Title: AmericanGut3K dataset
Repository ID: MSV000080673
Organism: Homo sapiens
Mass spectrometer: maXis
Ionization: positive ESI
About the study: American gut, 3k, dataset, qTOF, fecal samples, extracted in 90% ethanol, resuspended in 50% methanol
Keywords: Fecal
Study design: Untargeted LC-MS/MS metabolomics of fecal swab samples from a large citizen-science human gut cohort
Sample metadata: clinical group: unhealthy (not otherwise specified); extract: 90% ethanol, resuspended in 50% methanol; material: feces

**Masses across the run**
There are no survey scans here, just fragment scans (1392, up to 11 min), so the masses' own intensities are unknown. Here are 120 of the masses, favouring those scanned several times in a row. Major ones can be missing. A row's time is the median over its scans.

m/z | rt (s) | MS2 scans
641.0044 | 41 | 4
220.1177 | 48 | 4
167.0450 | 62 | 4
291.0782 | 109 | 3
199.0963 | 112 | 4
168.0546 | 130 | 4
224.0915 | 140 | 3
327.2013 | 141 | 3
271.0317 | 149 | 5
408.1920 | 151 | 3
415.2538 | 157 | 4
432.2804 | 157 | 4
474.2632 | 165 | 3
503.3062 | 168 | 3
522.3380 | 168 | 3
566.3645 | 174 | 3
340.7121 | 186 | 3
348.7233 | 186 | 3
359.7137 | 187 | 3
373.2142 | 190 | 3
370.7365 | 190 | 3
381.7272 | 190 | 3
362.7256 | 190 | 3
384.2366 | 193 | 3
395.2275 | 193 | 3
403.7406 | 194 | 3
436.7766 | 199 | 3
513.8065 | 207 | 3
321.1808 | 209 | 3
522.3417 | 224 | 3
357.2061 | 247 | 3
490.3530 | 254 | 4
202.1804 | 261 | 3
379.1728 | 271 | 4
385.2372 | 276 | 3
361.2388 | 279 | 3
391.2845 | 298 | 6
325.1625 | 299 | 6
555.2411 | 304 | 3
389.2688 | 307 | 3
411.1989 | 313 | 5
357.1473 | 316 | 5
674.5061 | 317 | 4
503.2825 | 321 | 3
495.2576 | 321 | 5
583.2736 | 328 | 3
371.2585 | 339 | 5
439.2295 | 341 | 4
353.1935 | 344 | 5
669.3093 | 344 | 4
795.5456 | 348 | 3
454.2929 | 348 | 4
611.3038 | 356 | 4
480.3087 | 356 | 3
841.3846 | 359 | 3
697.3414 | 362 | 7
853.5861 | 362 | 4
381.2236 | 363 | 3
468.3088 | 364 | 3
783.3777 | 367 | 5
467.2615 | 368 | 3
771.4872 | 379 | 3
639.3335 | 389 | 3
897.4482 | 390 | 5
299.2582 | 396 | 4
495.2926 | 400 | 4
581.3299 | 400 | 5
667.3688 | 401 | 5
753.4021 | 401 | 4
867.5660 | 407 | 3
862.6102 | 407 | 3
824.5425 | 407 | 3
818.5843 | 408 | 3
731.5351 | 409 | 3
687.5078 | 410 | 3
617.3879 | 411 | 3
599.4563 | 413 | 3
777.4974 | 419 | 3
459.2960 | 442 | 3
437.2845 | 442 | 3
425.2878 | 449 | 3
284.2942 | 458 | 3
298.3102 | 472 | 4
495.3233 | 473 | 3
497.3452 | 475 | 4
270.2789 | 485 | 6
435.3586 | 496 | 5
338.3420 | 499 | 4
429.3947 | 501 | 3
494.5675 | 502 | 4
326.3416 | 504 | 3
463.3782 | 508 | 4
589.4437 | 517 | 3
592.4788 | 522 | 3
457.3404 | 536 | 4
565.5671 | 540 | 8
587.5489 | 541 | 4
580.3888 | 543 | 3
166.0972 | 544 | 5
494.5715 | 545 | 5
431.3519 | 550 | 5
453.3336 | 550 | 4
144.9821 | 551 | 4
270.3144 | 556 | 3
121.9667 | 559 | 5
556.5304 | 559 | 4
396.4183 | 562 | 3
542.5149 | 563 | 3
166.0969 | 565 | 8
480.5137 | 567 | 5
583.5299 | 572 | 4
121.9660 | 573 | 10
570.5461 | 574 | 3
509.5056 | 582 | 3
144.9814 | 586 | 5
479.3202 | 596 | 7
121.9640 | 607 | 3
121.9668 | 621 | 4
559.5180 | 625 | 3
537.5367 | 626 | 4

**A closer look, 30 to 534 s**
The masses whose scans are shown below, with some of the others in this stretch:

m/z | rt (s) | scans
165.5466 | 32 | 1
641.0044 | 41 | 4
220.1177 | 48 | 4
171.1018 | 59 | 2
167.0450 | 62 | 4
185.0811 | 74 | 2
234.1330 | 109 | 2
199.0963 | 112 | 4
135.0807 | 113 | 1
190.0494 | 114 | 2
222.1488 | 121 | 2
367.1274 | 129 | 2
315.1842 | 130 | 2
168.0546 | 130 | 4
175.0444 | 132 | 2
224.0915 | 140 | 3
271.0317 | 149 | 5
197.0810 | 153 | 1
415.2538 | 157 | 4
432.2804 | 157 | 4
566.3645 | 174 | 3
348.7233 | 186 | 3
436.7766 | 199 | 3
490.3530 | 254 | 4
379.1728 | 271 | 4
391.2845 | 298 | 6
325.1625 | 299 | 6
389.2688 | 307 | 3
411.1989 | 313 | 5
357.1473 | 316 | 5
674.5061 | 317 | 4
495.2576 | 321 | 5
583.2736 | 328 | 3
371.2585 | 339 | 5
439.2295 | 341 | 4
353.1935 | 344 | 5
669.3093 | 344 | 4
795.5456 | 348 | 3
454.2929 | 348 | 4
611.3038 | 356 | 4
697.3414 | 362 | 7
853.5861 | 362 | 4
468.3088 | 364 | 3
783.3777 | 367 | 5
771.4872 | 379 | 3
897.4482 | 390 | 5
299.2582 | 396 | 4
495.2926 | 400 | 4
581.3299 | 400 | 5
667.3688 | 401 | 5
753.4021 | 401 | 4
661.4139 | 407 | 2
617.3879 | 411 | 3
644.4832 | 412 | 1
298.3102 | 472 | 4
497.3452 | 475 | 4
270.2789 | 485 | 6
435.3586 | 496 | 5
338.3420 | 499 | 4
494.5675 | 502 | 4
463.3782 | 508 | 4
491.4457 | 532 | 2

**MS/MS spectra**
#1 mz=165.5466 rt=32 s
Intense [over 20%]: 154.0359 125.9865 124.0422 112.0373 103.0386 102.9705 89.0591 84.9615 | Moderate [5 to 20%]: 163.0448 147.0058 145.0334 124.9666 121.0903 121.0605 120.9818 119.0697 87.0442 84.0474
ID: No formula scored well. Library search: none.

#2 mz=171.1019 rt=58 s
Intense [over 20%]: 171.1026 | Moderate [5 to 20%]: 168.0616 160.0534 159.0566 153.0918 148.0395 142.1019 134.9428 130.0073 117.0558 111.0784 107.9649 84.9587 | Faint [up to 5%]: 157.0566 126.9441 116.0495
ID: The ion is C9H15O3+. A better scan would help confirm this.

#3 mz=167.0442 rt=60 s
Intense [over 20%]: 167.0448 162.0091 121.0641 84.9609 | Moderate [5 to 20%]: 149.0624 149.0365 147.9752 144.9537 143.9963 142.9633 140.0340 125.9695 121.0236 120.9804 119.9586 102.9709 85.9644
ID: The ion is C7H7N2O3+. A better scan would help confirm this. Much of the strong signal is not assigned to this ion.

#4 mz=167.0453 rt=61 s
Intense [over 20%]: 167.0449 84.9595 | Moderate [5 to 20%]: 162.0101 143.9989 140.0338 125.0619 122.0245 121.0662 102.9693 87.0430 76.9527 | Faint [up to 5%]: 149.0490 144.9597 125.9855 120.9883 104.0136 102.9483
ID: The ion is C7H7N2O3+. A better scan would help confirm this.

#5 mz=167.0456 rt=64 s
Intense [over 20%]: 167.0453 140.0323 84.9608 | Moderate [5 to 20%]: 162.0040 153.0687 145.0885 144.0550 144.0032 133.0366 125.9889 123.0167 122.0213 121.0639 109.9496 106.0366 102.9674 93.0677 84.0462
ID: The ion is C7H7N2O3+. A better scan would help confirm this.

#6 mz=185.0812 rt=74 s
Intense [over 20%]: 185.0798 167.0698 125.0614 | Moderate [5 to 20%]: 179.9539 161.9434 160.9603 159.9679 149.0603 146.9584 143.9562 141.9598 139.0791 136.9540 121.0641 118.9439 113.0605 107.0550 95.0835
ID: Likely formula C9H12O4 ([M+H]+, ion C9H13O4+).

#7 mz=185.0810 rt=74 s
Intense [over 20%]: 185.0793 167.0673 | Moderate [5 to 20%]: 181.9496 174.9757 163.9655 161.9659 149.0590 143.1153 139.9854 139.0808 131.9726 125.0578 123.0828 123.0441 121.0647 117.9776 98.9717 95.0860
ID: Likely formula C9H12O4 ([M+H]+, ion C9H13O4+).

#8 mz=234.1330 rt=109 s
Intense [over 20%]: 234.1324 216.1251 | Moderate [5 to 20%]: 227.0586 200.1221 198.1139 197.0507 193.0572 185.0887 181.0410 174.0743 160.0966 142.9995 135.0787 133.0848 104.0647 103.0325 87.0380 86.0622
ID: Likely formula C10H19NO5 ([M+H]+, ion C10H20NO5+).

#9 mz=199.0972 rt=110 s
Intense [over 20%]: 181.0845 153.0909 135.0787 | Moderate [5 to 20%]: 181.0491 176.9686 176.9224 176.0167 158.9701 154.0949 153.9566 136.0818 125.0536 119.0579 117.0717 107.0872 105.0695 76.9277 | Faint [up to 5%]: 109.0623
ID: Likely formula C10H14O4 ([M+H]+, ion C10H15O4+). Much of the strong signal is not assigned to this ion.

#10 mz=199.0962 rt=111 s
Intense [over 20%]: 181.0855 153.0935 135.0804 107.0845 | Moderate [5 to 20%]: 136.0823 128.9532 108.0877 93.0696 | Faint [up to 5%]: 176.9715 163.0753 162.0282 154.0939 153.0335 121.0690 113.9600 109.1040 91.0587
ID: Likely formula C10H14O4 ([M+H]+, ion C10H15O4+). A better scan would help confirm this. Estimated probability 0.78.
Annotated peaks: 93.0696 = C7H9+; 107.0845 = C8H11+; 135.0804 = C9H11O+; 181.0855 = C10H13O3+

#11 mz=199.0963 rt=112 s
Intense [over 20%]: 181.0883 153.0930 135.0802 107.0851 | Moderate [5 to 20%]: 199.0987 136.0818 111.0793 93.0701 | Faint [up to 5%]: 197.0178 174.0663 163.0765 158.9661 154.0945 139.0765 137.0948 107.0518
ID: Likely formula C10H14O4 ([M+H]+, ion C10H15O4+). A better scan would help confirm this. Estimated probability 0.78.
Annotated peaks: 93.0701 = C7H9+; 107.0851 = C8H11+; 111.0793 = C7H11O+; 135.0802 = C9H11O+; 137.0948 = C9H13O+

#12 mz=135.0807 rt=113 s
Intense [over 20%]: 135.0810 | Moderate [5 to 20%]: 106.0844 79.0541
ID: The ion is C9H11O+. May be an in-source fragment.

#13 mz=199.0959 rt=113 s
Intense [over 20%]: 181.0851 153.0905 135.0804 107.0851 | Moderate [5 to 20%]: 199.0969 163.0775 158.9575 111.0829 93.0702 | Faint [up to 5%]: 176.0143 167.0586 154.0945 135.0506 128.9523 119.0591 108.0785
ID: Likely formula C10H14O4 ([M+H]+, ion C10H15O4+). Estimated probability 0.70.
Annotated peaks: 93.0702 = C7H9+; 107.0851 = C8H11+; 135.0804 = C9H11O+; 153.0905 = C9H13O2+; 181.0851 = C10H13O3+; 199.0969 = precursor

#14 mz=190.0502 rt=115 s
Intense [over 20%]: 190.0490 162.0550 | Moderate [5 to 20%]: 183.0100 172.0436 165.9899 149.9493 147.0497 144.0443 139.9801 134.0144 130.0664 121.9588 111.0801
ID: [M+H]+ of C10H7NO3; best candidate, uncertain: Kynurenic acid, O=C(O)c1cc(=O)c2ccccc2[nH]1. A better scan would help confirm this. Estimated probability 0.54.
Chance of each structure for C10H7NO3 [M+H]+: Kynurenic acid, O=C(O)c1cc(=O)c2ccccc2[nH]1 (0.54); 8-hydroxy-2-quinolinecarboxylic acid, O=C(O)c1ccc2cccc(O)c2n1 (0.10); something else (0.36)
Annotated peaks: 144.0443 = C9H6NO+; 162.0550 = C9H8NO2+; 190.0490 = precursor

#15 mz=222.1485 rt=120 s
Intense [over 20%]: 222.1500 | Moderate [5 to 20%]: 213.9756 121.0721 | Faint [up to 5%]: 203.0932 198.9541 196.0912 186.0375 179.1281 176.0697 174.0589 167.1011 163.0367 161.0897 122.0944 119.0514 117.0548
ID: Tentative composition C13H20NO2+. A better scan would help confirm this.

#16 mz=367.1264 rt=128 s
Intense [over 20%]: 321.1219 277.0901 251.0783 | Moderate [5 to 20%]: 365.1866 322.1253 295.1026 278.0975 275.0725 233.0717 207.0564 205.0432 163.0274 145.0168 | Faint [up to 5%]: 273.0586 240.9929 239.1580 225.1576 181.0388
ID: Likely formula C20H18N2O5 ([M+H]+, ion C20H19N2O5+). A better scan would help confirm this. Estimated probability 0.74.
Annotated peaks: 233.0717 = C15H9N2O+; 251.0783 = C12H13NO5+•; 321.1219 = C19H17N2O3+

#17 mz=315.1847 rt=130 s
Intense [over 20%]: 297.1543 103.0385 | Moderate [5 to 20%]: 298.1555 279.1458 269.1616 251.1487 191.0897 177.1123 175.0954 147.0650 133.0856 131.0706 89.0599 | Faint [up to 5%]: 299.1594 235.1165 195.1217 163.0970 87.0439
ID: Reads as magnesium adduct ion (MgC15H31O3S+). Estimated probability 0.50.

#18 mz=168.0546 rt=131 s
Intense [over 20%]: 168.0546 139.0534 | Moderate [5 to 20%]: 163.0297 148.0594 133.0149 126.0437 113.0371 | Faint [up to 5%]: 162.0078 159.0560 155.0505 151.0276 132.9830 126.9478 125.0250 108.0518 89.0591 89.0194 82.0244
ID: Precursor loses NH3 to 151.0276, C2H2O to 126.0437. Small ions: 89.0591 C4H9O2+. Often a marker: 89.0591 (polyethylene glycol unit); isomers are possible. No formula scored well. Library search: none.

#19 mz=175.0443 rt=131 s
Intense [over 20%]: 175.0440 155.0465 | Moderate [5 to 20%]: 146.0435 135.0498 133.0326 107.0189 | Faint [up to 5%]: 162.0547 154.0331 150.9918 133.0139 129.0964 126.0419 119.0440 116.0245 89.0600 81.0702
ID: Precursor loses C2H2O to 133.0326. Small ions: 89.0600 C4H9O2+, 81.0702 C6H9+. No formula scored well. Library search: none.

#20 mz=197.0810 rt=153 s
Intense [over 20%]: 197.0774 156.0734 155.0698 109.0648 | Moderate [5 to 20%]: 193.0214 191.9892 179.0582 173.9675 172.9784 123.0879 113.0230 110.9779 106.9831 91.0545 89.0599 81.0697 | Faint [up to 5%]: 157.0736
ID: Likely formula C10H12O4 ([M+H]+, ion C10H13O4+). Estimated probability 0.80.
Chance of each structure for C10H12O4 [M+H]+: CC(=O)OC1=CC(C=O)C(C)C=C1O (0.17); (4-oxo-3,5,6,7-tetrahydro-2H-1-benzofuran-2-yl) acetate, CC(=O)OC1CC2=C(CCCC2=O)O1 (0.12); [(2R)-2-[(Z)-but-2-en-2-yl]-5-oxo-2H-furan-3-yl] acetate, CC=C(C)C1OC(=O)C=C1OC(C)=O (0.06); 3',5'-Dimethoxy-4'-hydroxyacetophenone, COc1cc(C(C)=O)cc(OC)c1O (0.03); something else (0.62)
Annotated peaks: 81.0697 = C6H9+; 89.0599 = C4H9O2+; 91.0545 = C7H7+; 109.0648 = C7H9O+; 113.0230 = C5H5O3+; 155.0698 = C8H11O3+

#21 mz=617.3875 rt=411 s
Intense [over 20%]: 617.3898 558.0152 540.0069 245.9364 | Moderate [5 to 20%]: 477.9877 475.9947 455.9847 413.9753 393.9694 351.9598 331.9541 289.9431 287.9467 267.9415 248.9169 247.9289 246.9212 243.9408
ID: Tentative composition C30H58NaO11+. A better scan would help confirm this. Much of the strong signal is not assigned to this ion.

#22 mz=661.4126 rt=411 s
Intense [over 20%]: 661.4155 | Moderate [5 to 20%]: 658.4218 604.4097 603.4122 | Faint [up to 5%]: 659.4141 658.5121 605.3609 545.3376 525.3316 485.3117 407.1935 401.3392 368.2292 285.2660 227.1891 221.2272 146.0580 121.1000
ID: The ion is C32H62NaO12+. A better scan would help confirm this.

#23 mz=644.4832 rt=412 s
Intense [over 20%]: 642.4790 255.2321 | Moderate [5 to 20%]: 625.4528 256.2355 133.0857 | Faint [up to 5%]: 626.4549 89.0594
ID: Tentative composition C34H71KNO7+. This ion alone may not settle the call. Estimated probability 0.55.
Annotated peaks: 255.2321 = C16H31O2+

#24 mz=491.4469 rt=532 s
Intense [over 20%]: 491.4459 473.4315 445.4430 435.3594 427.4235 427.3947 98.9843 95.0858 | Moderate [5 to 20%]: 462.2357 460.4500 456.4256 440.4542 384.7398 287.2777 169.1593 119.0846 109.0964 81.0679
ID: Tentative composition C32H59O3+. A better scan would help confirm this. Much of the strong signal is not assigned to this ion.

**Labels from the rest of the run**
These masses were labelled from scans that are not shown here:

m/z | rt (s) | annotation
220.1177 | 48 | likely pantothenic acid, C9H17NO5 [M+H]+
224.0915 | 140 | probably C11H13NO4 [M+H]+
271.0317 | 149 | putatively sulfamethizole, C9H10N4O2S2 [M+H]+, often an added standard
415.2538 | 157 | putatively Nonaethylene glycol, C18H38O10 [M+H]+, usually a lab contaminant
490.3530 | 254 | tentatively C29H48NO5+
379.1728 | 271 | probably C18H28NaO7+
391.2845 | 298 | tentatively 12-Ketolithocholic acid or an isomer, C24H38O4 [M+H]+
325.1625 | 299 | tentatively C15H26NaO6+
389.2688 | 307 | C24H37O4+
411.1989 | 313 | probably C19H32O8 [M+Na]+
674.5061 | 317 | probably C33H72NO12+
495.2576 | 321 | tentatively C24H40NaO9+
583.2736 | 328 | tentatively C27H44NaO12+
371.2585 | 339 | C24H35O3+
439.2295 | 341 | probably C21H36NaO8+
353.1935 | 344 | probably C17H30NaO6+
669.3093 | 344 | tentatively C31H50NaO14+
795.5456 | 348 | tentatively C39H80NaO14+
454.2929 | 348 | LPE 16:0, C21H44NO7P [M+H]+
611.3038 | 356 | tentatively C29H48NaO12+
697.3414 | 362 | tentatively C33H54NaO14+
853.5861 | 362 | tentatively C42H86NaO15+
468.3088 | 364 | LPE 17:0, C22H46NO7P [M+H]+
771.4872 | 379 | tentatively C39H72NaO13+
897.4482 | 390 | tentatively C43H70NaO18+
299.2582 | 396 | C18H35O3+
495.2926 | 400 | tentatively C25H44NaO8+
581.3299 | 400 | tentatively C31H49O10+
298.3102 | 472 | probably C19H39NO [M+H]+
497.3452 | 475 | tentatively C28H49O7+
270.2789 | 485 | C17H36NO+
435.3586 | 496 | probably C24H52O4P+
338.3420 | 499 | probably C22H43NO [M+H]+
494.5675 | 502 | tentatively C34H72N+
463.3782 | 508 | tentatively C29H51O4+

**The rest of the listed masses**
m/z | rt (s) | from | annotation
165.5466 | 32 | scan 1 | not assigned
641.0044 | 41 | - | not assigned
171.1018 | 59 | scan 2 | probably C9H15O3+
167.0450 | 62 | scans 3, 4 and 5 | probably C7H7N2O3+ (the spectrum may be mixed)
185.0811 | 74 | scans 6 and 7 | probably C9H12O4 [M+H]+
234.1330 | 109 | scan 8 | probably C10H19NO5 [M+H]+
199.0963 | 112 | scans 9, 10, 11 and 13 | probably C10H14O4 [M+H]+ (the spectrum may be mixed)
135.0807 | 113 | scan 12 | probably C9H11O+
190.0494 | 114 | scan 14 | tentatively Kynurenic acid, C10H7NO3 [M+H]+
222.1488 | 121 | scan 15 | tentatively C13H20NO2+
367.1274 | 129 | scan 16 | probably C20H18N2O5 [M+H]+
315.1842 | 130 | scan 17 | probably a magnesium adduct ion, in a PEG-type series, so probably a contaminant
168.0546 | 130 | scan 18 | not assigned
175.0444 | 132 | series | probably an ethoxylated polymer, one of a series with steps of C2H4O
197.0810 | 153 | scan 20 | probably C10H12O4 [M+H]+
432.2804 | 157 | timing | probably [M+NH4]+ of the molecule that gives 415.2538 (putatively Nonaethylene glycol), usually a lab contaminant
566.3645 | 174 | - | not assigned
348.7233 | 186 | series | probably an ethoxylated polymer, one of a series with steps of C2H4O
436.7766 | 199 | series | probably an ethoxylated polymer, one of a series with steps of C2H4O
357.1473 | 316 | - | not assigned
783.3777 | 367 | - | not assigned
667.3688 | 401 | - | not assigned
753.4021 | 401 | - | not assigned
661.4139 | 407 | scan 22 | probably C32H62NaO12+
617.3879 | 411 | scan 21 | tentatively C30H58NaO11+ (the spectrum may be mixed)
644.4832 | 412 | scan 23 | tentatively C34H71KNO7+
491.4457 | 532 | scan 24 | tentatively C32H59O3+ (the spectrum may be mixed)

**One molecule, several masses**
- At 157 s, 2 masses probably come from one molecule, putatively Nonaethylene glycol (C18H38O10), usually a lab contaminant: 415.2538 [M+H]+ and 432.2804 [M+NH4]+.